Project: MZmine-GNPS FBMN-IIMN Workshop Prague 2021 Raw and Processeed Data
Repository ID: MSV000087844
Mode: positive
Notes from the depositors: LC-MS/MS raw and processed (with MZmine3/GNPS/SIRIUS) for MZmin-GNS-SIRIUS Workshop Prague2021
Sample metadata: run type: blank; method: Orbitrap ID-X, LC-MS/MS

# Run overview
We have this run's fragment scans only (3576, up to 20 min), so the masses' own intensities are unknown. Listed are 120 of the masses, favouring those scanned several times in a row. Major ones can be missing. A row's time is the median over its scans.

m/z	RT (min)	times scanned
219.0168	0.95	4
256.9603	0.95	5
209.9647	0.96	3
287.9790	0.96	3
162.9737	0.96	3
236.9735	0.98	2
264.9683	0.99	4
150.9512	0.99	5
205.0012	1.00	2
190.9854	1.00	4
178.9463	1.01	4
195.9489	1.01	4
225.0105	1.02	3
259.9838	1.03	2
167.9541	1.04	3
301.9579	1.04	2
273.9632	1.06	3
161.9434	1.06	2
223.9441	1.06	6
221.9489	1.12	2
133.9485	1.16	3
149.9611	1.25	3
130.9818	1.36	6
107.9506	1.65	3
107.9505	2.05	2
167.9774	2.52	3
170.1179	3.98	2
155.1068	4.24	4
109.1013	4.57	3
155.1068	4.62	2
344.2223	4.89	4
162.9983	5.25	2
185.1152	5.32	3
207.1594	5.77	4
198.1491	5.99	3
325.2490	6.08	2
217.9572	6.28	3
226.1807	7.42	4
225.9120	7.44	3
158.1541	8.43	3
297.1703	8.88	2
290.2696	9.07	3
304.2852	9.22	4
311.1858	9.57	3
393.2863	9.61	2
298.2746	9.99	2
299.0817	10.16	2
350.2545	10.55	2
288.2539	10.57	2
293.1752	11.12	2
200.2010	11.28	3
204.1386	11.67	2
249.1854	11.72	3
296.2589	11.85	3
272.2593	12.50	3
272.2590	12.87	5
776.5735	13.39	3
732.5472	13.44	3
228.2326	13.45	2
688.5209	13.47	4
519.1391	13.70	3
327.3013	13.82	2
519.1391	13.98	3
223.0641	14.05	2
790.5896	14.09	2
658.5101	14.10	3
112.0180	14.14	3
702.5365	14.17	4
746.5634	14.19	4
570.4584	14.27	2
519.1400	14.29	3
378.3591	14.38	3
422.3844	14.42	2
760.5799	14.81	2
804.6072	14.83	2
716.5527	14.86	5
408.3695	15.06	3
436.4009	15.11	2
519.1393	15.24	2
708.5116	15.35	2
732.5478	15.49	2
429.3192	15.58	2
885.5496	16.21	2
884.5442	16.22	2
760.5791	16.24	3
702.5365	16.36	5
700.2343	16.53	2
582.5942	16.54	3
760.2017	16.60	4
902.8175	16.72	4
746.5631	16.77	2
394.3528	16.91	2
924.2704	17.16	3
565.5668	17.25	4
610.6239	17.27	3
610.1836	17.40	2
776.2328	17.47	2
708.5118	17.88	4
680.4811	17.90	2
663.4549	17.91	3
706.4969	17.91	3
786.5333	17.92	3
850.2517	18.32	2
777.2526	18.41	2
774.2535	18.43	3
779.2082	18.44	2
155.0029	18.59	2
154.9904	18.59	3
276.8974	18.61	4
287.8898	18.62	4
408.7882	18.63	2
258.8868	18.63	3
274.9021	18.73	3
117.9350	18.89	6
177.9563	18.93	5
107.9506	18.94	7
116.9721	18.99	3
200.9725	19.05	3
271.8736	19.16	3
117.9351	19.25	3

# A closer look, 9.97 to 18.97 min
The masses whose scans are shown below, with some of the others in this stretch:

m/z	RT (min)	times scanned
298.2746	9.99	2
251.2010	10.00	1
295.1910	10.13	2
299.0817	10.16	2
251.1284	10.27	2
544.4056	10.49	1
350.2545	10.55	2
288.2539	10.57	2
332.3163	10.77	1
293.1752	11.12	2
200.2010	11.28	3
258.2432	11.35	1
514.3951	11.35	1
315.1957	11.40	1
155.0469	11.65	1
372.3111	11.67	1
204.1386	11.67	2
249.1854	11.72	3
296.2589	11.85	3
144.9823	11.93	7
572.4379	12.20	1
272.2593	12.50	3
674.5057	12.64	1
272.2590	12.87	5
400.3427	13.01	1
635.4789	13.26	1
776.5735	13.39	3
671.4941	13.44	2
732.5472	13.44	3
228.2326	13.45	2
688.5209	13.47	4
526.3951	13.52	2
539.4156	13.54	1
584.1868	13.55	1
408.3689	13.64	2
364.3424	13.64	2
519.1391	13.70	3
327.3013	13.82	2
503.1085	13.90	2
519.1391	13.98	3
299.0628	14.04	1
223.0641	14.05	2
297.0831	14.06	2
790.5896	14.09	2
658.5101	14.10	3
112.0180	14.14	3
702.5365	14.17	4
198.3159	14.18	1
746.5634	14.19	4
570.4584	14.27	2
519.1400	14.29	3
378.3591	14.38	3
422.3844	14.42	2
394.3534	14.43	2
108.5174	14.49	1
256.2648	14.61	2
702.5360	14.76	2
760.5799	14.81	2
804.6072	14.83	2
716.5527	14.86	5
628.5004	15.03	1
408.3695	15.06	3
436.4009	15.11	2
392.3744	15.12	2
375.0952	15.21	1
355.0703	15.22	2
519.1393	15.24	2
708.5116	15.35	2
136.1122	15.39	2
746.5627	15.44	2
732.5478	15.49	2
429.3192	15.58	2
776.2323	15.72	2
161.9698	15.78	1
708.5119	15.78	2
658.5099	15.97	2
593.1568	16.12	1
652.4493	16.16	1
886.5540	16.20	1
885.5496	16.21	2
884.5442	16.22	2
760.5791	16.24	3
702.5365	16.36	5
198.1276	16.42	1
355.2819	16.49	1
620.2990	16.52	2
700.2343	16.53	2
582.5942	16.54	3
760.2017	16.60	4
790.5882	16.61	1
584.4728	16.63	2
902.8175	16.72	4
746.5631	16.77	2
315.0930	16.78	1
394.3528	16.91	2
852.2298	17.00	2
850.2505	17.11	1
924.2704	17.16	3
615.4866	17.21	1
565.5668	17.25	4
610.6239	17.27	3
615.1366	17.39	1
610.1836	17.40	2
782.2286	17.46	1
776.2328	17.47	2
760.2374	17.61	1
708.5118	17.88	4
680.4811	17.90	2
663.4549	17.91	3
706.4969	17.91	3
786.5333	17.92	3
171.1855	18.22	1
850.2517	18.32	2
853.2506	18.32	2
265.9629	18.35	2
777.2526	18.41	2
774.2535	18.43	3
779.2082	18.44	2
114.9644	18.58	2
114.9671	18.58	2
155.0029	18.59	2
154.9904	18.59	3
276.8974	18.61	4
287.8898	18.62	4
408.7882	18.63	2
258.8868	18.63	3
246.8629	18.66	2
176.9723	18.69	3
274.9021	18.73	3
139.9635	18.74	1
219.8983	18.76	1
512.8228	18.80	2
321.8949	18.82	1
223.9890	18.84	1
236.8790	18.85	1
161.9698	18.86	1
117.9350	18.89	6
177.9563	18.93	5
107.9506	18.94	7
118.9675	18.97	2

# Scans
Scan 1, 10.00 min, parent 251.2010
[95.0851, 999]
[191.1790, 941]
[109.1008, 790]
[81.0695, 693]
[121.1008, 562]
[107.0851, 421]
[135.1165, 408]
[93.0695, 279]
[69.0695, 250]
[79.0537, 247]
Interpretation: Fragment formulas: 191.1790 C14H23+, 109.1008 C8H13+, 95.0851 C7H11+. C16H26O2, seen as [M+H]+. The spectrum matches Sclareolide, CC1(C)CCCC2(C)C1CCC1(C)OC(=O)CC12 (MSI level 2). Belongs to Organoheterocyclic compounds / Naphthofurans.

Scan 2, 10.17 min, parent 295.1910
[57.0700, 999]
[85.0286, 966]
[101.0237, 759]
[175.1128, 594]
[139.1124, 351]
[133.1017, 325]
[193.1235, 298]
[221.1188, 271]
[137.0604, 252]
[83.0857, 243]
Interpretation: Ion C17H27O4+, likely [M+H]+ of C17H26O4; structure open. This scan alone may not settle the call. Confidence 0.82.

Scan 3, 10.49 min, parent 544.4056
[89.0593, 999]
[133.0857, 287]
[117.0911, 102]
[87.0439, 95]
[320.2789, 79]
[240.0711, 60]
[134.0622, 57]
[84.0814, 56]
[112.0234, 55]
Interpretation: Tentatively CCCCCCCCOCCOCCOCCOCCOCCOCCOCCOCCOCCO (C26H54O10, [M+NH4]+). Confidence 0.62. Class: Organooxygen compounds.
Candidates for C26H54O10 [M+NH4]+, with the chance of each: 62% CCCCCCCCOCCOCCOCCOCCOCCOCCOCCOCCOCCO; 4% CCCCC(CC)COCCOCCOCCOCCOCCOCCOCCOCCOCCO; 34% none of these

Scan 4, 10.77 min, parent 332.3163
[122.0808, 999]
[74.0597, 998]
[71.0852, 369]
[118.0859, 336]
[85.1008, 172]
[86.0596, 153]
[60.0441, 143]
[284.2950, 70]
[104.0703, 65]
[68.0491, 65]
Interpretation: Fragments: 122.0808 C4H12NO3+, 118.0859 C5H12NO2+, 86.0596 C4H8NO+, 85.1008 C6H13+, 74.0597 C3H8NO+, 71.0852 C5H11+. Ion formula probably C19H42NO3+. Confidence 0.86.

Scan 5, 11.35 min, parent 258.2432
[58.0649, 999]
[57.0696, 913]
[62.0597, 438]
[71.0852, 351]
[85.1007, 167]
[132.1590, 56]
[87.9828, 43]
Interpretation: N-acylethanolamine; NAE 13:0; C15H31NO2; [M+H]+.

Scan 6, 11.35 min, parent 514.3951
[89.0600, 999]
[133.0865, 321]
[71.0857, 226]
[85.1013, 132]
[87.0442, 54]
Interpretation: Fragment formulas: 133.0865 C6H13O3+, 89.0600 C4H9O2+, 85.1013 C6H13+, 71.0857 C5H11+. Ion C25H56NO9+, likely [M+NH4]+ of C25H52O9; structure open. Confidence 0.95.
Candidates for C25H52O9 [M+NH4]+, with the chance of each: 46% CCCCCCCCCOCCOCCOCCOCCOCCOCCOCCOCCO; 3% CC(C)CCCCCCOCCOCCOCCOCCOCCOCCOCCOCCO (in silico); 51% none of these

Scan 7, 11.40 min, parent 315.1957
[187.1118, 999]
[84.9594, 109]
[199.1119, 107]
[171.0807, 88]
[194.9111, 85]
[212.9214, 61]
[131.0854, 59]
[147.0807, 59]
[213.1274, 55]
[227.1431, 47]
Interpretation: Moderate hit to 1,4a-dimethyl-9-oxo-7-propan-2-yl-3,4,10,10a-tetrahydro-2H-phenanthrene-1-carboxylic acid, C(=O)(O)C1(C)CCCC2(C)c3ccc(C(C)C)cc3C(=O)CC12; C20H26O3 as [M+H]+. The formula is firmer than the structure.

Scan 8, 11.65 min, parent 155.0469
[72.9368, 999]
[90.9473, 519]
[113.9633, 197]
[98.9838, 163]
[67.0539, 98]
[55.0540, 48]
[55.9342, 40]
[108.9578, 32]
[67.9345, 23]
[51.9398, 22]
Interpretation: Precursor loses C4H8 to 98.9838. Ion formula probably C4H12O4P+. Much of the strong signal is not assigned to this ion.

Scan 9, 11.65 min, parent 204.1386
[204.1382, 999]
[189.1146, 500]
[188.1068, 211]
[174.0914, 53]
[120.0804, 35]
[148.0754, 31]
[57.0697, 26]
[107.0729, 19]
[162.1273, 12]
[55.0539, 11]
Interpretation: Ion C13H18NO+, likely [M+H]+ of C13H17NO; structure open. Confidence 0.84.

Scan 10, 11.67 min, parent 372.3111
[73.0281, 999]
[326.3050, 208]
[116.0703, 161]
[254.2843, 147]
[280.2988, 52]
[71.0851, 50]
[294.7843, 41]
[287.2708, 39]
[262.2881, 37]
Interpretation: Peaks explained: 326.3050 C20H40NO2+, 73.0281 C3H5O2+. Composition C21H42NO4+; not identified further. Confidence 0.98.

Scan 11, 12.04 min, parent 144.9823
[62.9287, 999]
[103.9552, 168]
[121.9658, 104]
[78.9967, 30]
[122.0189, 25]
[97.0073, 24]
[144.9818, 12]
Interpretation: Likely inorganic or metal-containing ion. Confidence 0.80.

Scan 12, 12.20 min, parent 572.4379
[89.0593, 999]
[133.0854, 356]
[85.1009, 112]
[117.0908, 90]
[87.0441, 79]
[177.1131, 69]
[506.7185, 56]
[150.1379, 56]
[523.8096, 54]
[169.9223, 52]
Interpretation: Fragments: 133.0854 C6H13O3+, 117.0908 C6H13O2+, 89.0593 C4H9O2+, 85.1009 C6H13+. Ion C28H62NO10+, likely [M+NH4]+ of C28H58O10; structure open. Confidence 0.94. Class: Organooxygen compounds.
Candidates for C28H58O10 [M+NH4]+, with the chance of each: 53% CCCCCCCCCCOCCOCCOCCOCCOCCOCCOCCOCCOCCO; 4% CC(C)CCCCCCCOCCOCCOCCOCCOCCOCCOCCOCCOCCO; 43% none of these

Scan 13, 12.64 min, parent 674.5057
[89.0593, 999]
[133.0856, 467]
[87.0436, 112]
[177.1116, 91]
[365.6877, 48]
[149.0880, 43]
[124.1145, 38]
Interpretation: Assigned ions: 177.1116 C8H17O4+, 133.0856 C6H13O3+, 89.0593 C4H9O2+, 87.0436 C4H7O2+. Ion C33H72NO12+, likely [M+NH4]+ of C33H68O12; structure open. Confidence 0.93. Class: Organooxygen compounds.
Candidates for C33H68O12 [M+NH4]+, with the chance of each: 26% CCCCCCCCCCCOCCOCCOCCOCCOCCOCCOCCOCCOCCOCCOCCO; 4% CCCCCCCCCC(C)OCCOCCOCCOCCOCCOCCOCCOCCOCCOCCOCCO (in silico); 70% none of these

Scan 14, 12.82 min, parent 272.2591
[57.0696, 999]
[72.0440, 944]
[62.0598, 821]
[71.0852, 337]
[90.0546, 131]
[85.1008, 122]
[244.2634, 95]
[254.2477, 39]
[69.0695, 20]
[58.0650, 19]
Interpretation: Peaks explained: 72.0440 C3H6NO+, 71.0852 C5H11+, 62.0598 C2H8NO+, 57.0696 C4H9+. [M+H]+ of NAE 14:0, C16H33NO2 (rule-based lipid annotation).

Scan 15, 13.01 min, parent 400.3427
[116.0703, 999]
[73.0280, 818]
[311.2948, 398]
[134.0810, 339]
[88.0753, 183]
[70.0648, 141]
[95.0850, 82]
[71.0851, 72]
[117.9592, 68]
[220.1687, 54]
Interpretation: Composition C23H46NO4+; not identified further. Confidence 1.00. Class: Fatty Acyls.

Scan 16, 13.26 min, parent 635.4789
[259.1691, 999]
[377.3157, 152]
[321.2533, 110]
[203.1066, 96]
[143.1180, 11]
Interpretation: Assigned product ions: 377.3157 C23H41N2O2+, 321.2533 C19H33N2O2+, 259.1691 C17H23O2+, 203.1066 C13H15O2+. Ion C40H63N2O4+, likely [M+H]+ of C40H62N2O4; structure open. Confidence 0.98. Class: Benzene and substituted derivatives.
Candidates for C40H62N2O4 [M+H]+, with the chance of each: 48% CC(C)(C)c1cc(C=CC(=O)NCCCCCCNC(=O)CCc2cc(C(C)(C)C)c(O)c(C(C)(C)C)c2)cc(C(C)(C)C)c1O; 4% CC(C(=O)NCCCCCCNC(=O)C=Cc1cc(C(C)(C)C)c(O)c(C(C)(C)C)c1)c1cc(C(C)(C)C)c(O)c(C(C)(C)C)c1 (in silico); 48% none of these

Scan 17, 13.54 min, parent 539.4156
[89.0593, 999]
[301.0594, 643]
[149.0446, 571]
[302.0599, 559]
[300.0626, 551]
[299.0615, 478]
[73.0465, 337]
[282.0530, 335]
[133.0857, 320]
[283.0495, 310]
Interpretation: No formula scored well. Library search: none.

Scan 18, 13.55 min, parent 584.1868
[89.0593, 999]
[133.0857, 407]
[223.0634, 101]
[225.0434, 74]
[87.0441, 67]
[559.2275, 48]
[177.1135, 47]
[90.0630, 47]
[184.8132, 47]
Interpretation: No formula scored well. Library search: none.

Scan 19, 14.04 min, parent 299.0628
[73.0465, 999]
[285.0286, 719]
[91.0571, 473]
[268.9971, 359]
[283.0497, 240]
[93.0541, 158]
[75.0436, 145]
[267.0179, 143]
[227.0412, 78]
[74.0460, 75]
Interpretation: No formula scored well. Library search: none.

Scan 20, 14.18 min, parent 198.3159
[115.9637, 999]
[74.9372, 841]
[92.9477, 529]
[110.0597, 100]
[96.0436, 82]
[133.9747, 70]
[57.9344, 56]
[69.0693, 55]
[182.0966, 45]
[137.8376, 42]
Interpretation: No formula scored well. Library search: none.

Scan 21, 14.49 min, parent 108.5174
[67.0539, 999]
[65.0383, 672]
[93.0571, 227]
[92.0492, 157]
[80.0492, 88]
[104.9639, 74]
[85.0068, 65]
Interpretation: No formula scored well. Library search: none.

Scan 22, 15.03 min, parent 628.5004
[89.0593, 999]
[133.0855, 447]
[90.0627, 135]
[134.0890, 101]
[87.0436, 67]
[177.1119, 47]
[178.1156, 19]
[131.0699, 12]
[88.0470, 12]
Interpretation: Peaks explained: 177.1119 C8H17O4+, 133.0855 C6H13O3+, 89.0593 C4H9O2+, 87.0436 C4H7O2+. Ion C32H70NO10+, likely [M+NH4]+ of C32H66O10; structure open. Confidence 0.78. Class: Organooxygen compounds.
Candidates for C32H66O10 [M+NH4]+, with the chance of each: 15% CCCCCCCCCCCCCCOCCOCCOCCOCCOCCOCCOCCOCCOCCO; 4% CCCCCCCCCCCCC(C)OCCOCCOCCOCCOCCOCCOCCOCCOCCO (in silico); 81% none of these

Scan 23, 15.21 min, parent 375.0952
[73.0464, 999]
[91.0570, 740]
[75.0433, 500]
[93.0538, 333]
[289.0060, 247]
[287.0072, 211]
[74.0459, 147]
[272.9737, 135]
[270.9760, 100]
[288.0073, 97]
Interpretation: No formula scored well. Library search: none.

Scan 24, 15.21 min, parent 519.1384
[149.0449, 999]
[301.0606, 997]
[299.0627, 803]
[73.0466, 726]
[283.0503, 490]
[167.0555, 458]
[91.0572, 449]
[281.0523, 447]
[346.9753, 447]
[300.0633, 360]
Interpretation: No formula scored well. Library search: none.

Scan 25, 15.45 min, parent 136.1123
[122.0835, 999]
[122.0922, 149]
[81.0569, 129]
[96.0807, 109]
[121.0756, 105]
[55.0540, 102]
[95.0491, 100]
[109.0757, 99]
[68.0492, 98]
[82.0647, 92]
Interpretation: Fragment formulas: 96.0807 C6H10N+, 82.0647 C5H8N+, 68.0492 C4H6N+, 55.0540 C4H7+. Ion formula probably C9H14N+. Much of the strong signal is not assigned to this ion.

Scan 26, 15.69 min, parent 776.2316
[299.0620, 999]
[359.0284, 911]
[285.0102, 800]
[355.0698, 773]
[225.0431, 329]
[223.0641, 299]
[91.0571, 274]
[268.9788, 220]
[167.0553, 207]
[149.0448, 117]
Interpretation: Likely siloxane background ion. Confidence 0.95.

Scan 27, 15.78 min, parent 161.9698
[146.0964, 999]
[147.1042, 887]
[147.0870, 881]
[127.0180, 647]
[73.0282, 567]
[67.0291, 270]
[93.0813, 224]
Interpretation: No formula scored well. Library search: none.

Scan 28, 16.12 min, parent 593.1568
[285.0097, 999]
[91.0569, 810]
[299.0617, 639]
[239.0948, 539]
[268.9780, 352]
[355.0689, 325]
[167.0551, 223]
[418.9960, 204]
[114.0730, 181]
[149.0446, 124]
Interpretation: Likely siloxane background ion. Confidence 0.95.

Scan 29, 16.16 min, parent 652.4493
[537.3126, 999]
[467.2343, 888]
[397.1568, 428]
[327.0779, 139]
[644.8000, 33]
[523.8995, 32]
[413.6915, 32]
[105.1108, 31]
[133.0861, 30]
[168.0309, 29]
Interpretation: Ranked ion formulas (unconfirmed): C40H63NO4P+, score 0.11. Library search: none.

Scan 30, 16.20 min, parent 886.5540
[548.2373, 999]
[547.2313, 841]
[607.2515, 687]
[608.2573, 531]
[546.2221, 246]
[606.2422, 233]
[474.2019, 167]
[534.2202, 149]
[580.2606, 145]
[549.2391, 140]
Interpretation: Ion formula probably C55H73N4O6+. The selected precursor is its M+1 isotope peak. Confidence 0.69.

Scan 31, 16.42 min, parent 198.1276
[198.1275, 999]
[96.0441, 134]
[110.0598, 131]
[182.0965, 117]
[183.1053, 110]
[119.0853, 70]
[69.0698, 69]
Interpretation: Composition C14H16N+; not identified further. This scan alone may not settle the call.

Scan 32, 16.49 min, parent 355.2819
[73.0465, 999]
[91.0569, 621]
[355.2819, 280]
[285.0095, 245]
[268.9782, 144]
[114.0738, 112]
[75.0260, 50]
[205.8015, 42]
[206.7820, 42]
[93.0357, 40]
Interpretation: Likely siloxane background ion. Confidence 0.95.

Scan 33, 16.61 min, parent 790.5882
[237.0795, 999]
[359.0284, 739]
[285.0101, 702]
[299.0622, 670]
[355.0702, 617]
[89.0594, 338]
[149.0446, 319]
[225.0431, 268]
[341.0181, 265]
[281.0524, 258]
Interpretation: No formula scored well. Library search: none.

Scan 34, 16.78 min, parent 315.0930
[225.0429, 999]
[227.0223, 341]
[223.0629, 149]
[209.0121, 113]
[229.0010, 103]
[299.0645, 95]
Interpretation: Likely siloxane background ion. Confidence 0.95.

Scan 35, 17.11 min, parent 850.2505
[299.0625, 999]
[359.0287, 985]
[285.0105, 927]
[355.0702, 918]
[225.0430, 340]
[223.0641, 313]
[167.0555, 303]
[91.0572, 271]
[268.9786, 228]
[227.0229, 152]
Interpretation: Likely siloxane background ion. Confidence 0.95.

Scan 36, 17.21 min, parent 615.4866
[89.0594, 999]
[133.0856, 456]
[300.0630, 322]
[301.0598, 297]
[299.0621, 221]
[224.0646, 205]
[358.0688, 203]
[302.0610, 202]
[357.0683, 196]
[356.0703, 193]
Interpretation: No formula scored well. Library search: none.

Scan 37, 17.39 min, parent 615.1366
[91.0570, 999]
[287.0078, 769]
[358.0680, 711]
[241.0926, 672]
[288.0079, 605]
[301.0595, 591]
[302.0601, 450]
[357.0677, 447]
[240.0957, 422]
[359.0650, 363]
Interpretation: No formula scored well. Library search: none.

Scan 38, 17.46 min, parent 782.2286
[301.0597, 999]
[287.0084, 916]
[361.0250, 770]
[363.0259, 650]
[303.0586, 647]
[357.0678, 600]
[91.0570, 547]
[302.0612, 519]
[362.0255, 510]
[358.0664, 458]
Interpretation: No formula scored well. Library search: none.

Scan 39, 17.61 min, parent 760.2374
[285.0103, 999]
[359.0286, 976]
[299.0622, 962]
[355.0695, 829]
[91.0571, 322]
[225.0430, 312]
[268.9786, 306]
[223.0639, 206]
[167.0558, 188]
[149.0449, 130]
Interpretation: Likely siloxane background ion. Confidence 0.95.

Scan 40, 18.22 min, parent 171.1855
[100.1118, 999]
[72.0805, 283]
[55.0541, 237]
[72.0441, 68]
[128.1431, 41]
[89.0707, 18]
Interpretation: Ion C10H23N2+, likely [M+H]+ of C10H22N2; structure open. Confidence 0.87.

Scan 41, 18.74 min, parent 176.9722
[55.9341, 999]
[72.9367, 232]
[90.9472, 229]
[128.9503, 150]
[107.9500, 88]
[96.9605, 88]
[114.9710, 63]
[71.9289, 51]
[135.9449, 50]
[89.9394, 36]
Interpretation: Likely inorganic or metal-containing ion. Confidence 0.80.

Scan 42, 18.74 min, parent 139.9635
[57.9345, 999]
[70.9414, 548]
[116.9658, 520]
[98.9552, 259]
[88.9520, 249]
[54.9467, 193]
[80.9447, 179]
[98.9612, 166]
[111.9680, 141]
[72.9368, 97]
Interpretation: Likely inorganic or metal-containing ion. Confidence 0.80.

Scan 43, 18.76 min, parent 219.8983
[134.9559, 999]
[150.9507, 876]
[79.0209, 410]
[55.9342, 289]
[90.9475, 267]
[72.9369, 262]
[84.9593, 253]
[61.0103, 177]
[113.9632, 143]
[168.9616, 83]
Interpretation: Likely inorganic or metal-containing ion. Confidence 0.80.

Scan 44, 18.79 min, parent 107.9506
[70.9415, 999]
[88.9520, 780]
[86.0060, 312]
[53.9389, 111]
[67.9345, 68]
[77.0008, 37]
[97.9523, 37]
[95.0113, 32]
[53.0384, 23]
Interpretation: Likely inorganic or metal-containing ion. Confidence 0.80.

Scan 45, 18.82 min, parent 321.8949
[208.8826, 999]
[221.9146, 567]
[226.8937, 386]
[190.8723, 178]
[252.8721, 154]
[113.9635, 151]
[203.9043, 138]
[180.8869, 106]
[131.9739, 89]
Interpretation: Likely inorganic or metal-containing ion. Confidence 0.80.

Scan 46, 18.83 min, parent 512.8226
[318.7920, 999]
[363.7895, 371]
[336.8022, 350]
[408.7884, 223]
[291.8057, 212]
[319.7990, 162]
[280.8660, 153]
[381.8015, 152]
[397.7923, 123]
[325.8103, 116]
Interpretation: Likely inorganic or metal-containing ion. Confidence 0.80.

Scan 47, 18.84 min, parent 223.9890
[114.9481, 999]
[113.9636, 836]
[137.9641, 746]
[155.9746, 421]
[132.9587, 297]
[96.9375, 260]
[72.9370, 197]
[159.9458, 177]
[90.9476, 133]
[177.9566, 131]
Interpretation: Likely inorganic or metal-containing ion. Confidence 0.80.

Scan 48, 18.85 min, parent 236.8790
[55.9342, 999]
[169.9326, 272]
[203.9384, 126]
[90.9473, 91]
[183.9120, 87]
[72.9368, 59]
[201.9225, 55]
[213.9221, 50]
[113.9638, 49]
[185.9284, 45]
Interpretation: Likely inorganic or metal-containing ion. Confidence 0.80.

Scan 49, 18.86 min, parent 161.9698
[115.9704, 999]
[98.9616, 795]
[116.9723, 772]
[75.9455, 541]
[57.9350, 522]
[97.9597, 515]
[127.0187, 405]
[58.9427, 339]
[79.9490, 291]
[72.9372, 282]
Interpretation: Likely inorganic or metal-containing ion. Confidence 0.80.

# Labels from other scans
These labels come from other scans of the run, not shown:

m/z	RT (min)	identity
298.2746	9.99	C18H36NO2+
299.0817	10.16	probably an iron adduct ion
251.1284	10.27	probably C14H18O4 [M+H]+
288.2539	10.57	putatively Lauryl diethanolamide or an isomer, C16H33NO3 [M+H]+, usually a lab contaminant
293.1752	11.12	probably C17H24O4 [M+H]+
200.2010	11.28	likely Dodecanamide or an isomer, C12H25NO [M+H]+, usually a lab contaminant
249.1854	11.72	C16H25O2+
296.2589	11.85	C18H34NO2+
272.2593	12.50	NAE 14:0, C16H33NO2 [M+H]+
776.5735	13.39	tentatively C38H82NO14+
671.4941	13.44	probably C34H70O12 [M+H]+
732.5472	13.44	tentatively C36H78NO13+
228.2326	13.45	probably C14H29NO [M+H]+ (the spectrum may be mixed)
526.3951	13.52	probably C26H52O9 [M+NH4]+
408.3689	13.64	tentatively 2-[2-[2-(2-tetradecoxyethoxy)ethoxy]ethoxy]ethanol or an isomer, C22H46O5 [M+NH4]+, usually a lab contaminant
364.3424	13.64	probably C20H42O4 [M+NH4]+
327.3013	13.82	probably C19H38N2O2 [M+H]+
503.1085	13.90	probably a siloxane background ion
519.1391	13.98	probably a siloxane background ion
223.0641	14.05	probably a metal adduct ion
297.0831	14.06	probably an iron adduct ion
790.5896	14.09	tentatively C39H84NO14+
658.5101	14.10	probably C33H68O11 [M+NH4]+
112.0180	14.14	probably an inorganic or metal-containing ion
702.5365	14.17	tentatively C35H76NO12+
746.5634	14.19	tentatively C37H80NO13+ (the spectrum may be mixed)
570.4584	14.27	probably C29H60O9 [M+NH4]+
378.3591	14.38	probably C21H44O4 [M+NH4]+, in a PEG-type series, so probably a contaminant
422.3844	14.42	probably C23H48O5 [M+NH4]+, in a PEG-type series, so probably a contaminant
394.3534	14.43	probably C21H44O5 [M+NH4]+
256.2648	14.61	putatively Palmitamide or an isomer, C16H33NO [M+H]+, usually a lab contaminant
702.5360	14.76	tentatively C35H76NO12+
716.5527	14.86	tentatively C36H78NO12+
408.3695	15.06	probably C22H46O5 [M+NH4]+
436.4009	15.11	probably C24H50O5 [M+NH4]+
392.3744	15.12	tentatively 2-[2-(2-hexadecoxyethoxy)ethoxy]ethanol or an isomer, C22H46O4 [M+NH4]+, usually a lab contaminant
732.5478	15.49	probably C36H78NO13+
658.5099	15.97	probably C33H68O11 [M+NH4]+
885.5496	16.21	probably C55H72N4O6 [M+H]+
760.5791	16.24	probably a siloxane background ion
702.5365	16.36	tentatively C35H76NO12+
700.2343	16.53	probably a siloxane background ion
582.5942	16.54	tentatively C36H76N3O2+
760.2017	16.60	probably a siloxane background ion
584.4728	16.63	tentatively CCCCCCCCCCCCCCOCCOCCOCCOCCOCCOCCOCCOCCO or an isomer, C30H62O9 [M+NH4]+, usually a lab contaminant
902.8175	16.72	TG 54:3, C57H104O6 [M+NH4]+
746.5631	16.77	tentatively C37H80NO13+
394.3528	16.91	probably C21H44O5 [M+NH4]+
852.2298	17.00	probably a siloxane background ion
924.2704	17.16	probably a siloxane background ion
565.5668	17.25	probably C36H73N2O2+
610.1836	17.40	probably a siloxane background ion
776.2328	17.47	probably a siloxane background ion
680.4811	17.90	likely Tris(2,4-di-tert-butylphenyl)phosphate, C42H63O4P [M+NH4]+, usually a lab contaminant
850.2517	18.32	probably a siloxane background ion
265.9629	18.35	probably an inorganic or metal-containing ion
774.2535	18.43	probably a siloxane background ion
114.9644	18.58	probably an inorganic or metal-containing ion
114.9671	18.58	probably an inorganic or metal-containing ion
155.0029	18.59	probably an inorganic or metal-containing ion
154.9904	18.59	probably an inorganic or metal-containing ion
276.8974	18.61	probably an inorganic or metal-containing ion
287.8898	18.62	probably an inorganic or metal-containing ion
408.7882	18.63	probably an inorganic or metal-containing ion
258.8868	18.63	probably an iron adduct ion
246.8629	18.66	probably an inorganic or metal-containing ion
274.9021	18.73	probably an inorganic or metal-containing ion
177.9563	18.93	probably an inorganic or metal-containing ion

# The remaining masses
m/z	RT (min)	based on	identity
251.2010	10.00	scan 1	putatively Sclareolide, C16H26O2 [M+H]+
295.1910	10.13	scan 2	probably C17H26O4 [M+H]+
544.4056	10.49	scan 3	tentatively CCCCCCCCOCCOCCOCCOCCOCCOCCOCCOCCOCCO, C26H54O10 [M+NH4]+, usually a lab contaminant
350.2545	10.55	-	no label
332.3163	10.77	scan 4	tentatively C19H42NO3+
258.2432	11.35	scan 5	NAE 13:0, C15H31NO2 [M+H]+
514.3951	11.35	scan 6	probably C25H52O9 [M+NH4]+
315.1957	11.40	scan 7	tentatively 1,4a-dimethyl-9-oxo-7-propan-2-yl-3,4,10,10a-tetrahydro-2H-phenanthrene-1-carboxylic acid or an isomer, C20H26O3 [M+H]+
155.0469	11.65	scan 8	tentatively C4H12O4P+ (the spectrum may be mixed)
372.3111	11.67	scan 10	C21H42NO4+
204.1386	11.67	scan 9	probably C13H17NO [M+H]+
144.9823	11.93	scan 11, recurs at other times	probably an inorganic or metal-containing ion (perhaps background, or a peak's tail)
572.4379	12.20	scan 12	probably C28H58O10 [M+NH4]+
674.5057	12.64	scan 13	probably C33H68O12 [M+NH4]+
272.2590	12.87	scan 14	NAE 14:0, C16H33NO2 [M+H]+
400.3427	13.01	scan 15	C23H46NO4+
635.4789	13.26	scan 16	probably C40H62N2O4 [M+H]+
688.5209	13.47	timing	probably [M+NH4]+ of the molecule that gives 671.4941 (C34H70O12)
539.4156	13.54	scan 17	no label
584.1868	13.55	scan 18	no label
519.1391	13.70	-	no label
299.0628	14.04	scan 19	no label
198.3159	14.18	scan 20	no label
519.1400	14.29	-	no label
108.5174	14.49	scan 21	no label
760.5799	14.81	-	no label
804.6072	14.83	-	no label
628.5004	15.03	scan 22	probably C32H66O10 [M+NH4]+
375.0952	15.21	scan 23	no label
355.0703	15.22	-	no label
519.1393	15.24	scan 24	no label
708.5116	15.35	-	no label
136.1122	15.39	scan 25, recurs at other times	tentatively C9H14N+ (the spectrum may be mixed) (perhaps background, or a peak's tail)
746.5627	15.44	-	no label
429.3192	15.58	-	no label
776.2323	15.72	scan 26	probably a siloxane background ion
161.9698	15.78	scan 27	no label
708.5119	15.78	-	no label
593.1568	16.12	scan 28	probably a siloxane background ion
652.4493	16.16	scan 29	no label
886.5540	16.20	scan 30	perhaps an isotope peak of C55H73N4O6+
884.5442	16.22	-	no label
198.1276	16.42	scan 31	probably C14H16N+
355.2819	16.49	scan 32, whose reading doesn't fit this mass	no label
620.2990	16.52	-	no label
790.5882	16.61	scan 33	no label
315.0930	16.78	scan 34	probably a siloxane background ion
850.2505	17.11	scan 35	probably a siloxane background ion
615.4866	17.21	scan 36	no label
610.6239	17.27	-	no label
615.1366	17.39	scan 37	no label
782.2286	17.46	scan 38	no label
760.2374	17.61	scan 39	probably a siloxane background ion
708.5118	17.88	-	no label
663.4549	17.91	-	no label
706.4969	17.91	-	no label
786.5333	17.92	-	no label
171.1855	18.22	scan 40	probably C10H22N2 [M+H]+
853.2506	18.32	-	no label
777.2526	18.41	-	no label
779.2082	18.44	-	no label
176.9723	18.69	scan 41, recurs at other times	probably an inorganic or metal-containing ion (perhaps background, or a peak's tail)
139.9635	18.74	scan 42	probably an inorganic or metal-containing ion
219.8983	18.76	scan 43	probably an inorganic or metal-containing ion
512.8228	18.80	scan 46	probably an inorganic or metal-containing ion
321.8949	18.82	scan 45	probably an inorganic or metal-containing ion
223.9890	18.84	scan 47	probably an inorganic or metal-containing ion
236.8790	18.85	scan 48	probably an inorganic or metal-containing ion
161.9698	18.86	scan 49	probably an inorganic or metal-containing ion
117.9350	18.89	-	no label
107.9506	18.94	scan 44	probably an inorganic or metal-containing ion
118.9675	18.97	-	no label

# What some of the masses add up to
- At 13.44 min, 2 masses probably come from one molecule, C34H70O12: 671.4941 [M+H]+ and 688.5209 [M+NH4]+.